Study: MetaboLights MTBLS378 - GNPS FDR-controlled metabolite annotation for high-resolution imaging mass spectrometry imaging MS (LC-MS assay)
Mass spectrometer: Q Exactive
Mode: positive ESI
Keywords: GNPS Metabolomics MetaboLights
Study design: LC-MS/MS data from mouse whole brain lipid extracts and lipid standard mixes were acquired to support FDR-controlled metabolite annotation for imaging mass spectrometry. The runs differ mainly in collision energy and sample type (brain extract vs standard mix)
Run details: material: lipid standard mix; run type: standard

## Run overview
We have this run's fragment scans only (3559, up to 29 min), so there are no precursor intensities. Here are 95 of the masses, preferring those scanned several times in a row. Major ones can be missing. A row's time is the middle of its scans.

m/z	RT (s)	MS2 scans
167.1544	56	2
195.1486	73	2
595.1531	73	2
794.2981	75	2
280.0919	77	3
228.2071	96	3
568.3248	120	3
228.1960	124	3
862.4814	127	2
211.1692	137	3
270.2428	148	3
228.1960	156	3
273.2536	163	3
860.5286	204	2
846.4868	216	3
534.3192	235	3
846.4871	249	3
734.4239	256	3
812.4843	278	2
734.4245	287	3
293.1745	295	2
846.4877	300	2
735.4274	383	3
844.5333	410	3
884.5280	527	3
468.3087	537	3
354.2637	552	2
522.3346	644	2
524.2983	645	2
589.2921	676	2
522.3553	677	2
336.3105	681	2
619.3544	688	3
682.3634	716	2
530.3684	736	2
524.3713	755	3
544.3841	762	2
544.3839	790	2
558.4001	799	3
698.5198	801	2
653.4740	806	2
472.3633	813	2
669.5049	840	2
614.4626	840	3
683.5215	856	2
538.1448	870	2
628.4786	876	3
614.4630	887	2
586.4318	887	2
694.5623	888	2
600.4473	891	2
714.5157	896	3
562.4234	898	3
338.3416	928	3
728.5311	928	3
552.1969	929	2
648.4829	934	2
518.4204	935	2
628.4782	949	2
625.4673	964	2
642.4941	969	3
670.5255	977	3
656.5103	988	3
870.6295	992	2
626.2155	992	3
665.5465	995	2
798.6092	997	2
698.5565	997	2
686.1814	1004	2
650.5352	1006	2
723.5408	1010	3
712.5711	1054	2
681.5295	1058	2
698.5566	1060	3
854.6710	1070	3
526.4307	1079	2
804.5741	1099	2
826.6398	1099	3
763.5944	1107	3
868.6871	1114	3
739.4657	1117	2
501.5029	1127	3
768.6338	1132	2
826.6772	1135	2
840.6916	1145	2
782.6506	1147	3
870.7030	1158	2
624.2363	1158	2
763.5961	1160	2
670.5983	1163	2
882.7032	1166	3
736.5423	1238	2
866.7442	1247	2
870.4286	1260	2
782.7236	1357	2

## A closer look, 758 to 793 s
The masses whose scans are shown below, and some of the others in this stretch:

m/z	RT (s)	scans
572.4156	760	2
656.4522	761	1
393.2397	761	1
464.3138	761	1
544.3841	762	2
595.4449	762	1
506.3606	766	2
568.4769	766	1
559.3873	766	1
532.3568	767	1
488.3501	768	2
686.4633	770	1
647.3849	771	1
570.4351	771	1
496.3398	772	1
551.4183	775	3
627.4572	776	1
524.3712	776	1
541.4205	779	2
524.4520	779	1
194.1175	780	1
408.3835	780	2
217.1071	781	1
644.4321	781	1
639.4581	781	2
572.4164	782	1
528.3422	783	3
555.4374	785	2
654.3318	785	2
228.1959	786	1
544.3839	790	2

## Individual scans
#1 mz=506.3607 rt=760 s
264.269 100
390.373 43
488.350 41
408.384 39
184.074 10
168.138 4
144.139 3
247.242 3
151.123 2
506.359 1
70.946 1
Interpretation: Likely the lipid CerP 26:1;O2 (C26H52NO6P, [M+H]+).
Assigned peaks: 506.359: precursor | 488.350: C26H51NO5P+ (loss of H2O) | 408.384: C26H50NO2+ (loss of H3PO4) | 264.269: C18H34N+

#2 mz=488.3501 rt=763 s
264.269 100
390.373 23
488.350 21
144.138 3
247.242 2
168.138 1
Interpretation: Likely the lipid CerP 26:1;O2 (C26H52NO6P, [M+H-H2O]+).
Assigned peaks: 488.350: precursor | 390.373: C26H48NO+ (loss of H3PO4) | 264.269: C18H34N+

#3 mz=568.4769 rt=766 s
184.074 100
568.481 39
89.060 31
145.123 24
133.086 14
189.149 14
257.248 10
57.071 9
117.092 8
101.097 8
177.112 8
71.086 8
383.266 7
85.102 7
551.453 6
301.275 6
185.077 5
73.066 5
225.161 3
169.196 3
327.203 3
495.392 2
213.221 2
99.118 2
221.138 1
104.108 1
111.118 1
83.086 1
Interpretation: Small ions: 145.123 C8H17O2+, 133.086 C6H13O3+, 117.092 C6H13O2+, 101.097 C6H13O+, 89.060 C4H9O2+, 85.102 C6H13+. Commonly read as 89.060 (polyethylene glycol unit), though other structures fit. No confident formula. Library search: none.

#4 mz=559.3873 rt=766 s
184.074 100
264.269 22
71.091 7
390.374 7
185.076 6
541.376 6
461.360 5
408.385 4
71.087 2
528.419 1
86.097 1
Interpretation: Ranked ion formulas (unconfirmed): C29H56N2O6P+ 0.18. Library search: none.

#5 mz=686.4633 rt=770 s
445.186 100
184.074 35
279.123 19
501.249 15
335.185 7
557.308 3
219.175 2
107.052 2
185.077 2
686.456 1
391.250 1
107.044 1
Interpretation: Ranked ion formulas (unconfirmed): C40H64NO8+ 0.89. The first would be C40H63NO8 as [M+H]+. Under C40H64NO8+: assigned product ions: 501.249 C28H37O8+, 445.186 C24H29O8+, 335.185 C19H27O5+, 279.123 C15H19O5+. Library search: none.

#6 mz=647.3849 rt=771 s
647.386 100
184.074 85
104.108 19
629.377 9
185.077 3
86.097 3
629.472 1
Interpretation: Mass differences fit H2O to 629.377. Small ions: 104.108 C5H14NO+. Commonly read as 104.108 (choline), though other structures fit. No confident formula. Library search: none.

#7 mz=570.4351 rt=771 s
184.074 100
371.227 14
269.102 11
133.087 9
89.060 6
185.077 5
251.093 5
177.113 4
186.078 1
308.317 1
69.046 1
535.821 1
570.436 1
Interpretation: Small ions: 133.087 C6H13O3+, 89.060 C4H9O2+. No confident formula. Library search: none.

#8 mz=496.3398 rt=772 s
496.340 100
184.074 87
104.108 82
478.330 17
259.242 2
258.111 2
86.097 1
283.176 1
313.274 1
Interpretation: Level 3: LPC 16:0 | C24H50NO7P | [M+H]+.
Assigned peaks: 496.340: precursor | 478.330: C24H49NO6P+ (loss of H2O) | 104.108: C5H14NO+

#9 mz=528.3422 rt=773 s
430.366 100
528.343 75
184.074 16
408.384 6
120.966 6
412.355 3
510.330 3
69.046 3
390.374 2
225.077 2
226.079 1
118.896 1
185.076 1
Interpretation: Lipid CerP 26:1;O2 (C26H52NO6P, [M+Na]+); chains and positions are not fixed.
Assigned peaks: 528.343: precursor | 430.366: C26H49NNaO2+ (loss of H3PO4)

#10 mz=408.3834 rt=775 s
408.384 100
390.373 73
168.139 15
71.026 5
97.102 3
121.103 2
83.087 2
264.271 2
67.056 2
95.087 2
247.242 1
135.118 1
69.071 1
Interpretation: Ion formula C26H50NO2+; adduct and structure open.
Assigned peaks: 408.384: precursor | 390.373: C26H48NO+ (loss of H2O) | 168.139: C10H18NO+

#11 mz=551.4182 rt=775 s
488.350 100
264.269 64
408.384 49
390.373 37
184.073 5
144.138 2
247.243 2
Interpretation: Best ion formula, uncertain: C28H60N2O6P+.
Ranked candidates for C28H56NO6P [M+NH4]+: CCCCCCCCCCCCCC=CC(O)C(COP(=O)(O)OCC)NC(=O)CCCCCCC (in silico) 0.09 | none of these 0.91
Assigned peaks: 488.350: C26H51NO5P+ | 408.384: C26H50NO2+ | 390.373: C26H48NO+ | 264.269: C18H34N+

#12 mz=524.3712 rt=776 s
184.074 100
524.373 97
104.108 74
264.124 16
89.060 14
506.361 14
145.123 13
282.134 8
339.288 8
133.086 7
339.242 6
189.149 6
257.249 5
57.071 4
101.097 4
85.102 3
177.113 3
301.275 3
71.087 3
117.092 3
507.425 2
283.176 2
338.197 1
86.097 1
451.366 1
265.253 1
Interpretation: Level 3: LPC 18:0 | C26H54NO7P | [M+H]+. The spectrum gives chain length, not branching or attachment site.
Assigned peaks: 524.373: precursor | 506.361: C26H53NO6P+ (loss of H2O) | 257.249: C16H33O2+ | 189.149: C10H21O3+ | 145.123: C8H17O2+ | 104.108: C5H14NO+ | 57.071: C4H9+

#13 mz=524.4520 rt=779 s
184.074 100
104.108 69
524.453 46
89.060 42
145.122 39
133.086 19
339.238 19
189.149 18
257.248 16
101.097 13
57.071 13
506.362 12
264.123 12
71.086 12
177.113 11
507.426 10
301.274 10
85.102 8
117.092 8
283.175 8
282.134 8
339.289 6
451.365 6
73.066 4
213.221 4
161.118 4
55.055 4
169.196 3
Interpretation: Mass differences fit NH3 to 507.426. Small ions: 145.122 C8H17O2+, 133.086 C6H13O3+, 117.092 C6H13O2+, 104.108 C5H14NO+, 101.097 C6H13O+, 89.060 C4H9O2+, 85.102 C6H13+. Commonly read as 133.086 (polyethylene glycol unit), 104.108 (choline), 89.060 (polyethylene glycol unit), though other structures fit. No confident formula. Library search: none.

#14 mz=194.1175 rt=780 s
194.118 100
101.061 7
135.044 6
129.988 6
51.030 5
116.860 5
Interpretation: Best ion formula, uncertain: C11H16NO2+.

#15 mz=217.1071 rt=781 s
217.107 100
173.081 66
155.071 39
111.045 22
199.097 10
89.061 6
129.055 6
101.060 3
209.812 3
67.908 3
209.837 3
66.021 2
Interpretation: Tentatively Lactone G (AA-DEG), O=C1CCCCC(=O)OCCOCCO1 (C10H16O5, [M+H]+). This scan alone may not settle the call.
Ranked candidates for C10H16O5 [M+H]+: Lactone G (AA-DEG), O=C1CCCCC(=O)OCCOCCO1 0.58 | none of these 0.42
Assigned peaks: 217.107: precursor | 199.097: C10H15O4+ (loss of H2O) | 173.081: C8H13O4+ (loss of C2H4O) | 155.071: C8H11O3+ (loss of C2H6O2) | 129.055: C6H9O3+ (loss of C4H8O2) | 111.045: C6H7O2+ | 101.060: C5H9O2+ | 89.061: C4H9O2+

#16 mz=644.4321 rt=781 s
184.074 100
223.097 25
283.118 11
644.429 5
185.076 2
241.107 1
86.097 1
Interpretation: [M+H]+ of PC 26:3, C34H62NO8P (rule-based lipid annotation).
Assigned peaks: 644.429: precursor | 223.097: C12H15O4+

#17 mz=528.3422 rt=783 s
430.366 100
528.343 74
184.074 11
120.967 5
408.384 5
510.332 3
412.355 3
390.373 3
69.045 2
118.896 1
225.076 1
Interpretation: Lipid CerP 26:1;O2 (C26H52NO6P, [M+Na]+); chains and positions are not fixed.
Assigned peaks: 528.343: precursor | 430.366: C26H49NNaO2+ (loss of H3PO4)

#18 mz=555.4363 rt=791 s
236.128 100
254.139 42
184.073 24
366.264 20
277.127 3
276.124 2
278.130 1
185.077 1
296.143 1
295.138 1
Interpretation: Ranked ion formulas (unconfirmed): C31H59N2O6+ 0.65. Under C31H59N2O6+: fragments: 366.264 C21H36NO4+, 254.139 C13H20NO4+, 236.128 C13H18NO3+. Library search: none.

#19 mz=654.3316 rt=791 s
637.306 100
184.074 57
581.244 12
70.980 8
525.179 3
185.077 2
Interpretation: Best ion formula, uncertain: C33H54NO8P2+. This scan alone may not settle the call.
Assigned peaks: 637.306: C33H51O8P2+ (loss of NH3) | 581.244: C29H43O8P2+ (loss of C4H11N)

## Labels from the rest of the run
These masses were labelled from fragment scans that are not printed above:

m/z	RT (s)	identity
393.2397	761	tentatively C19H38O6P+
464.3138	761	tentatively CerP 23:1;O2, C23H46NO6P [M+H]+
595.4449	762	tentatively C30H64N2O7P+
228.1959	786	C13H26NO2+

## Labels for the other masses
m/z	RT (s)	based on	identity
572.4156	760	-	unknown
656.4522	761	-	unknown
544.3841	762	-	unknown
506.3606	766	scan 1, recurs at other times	likely CerP 26:1;O2, C26H52NO6P [M+H]+, often an added standard (perhaps background, or a peak's tail)
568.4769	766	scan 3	unknown
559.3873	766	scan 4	unknown
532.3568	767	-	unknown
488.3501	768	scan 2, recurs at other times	likely CerP 26:1;O2, C26H52NO6P [M+H-H2O]+, often an added standard (perhaps background, or a peak's tail)
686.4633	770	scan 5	unknown
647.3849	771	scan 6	unknown
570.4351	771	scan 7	unknown
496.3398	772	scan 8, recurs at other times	LPC 16:0, C24H50NO7P [M+H]+ (perhaps background, or a peak's tail)
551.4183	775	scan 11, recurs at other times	tentatively C28H60N2O6P+ (perhaps background, or a peak's tail)
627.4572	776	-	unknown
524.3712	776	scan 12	LPC 18:0, C26H54NO7P [M+H]+
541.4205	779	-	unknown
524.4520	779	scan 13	unknown
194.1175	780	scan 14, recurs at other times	tentatively C11H16NO2+ (perhaps background, or a peak's tail)
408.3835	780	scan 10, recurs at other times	C26H50NO2+ (perhaps background, or a peak's tail)
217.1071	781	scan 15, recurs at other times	tentatively Lactone G (AA-DEG), C10H16O5 [M+H]+, usually a lab contaminant (perhaps background, or a peak's tail)
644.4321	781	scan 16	PC 26:3, C34H62NO8P [M+H]+
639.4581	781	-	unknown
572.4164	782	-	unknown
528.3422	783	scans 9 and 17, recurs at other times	CerP 26:1;O2, C26H52NO6P [M+Na]+ (perhaps background, or a peak's tail)
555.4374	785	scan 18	unknown
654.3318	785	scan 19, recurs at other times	tentatively C33H54NO8P2+ (perhaps background, or a peak's tail)
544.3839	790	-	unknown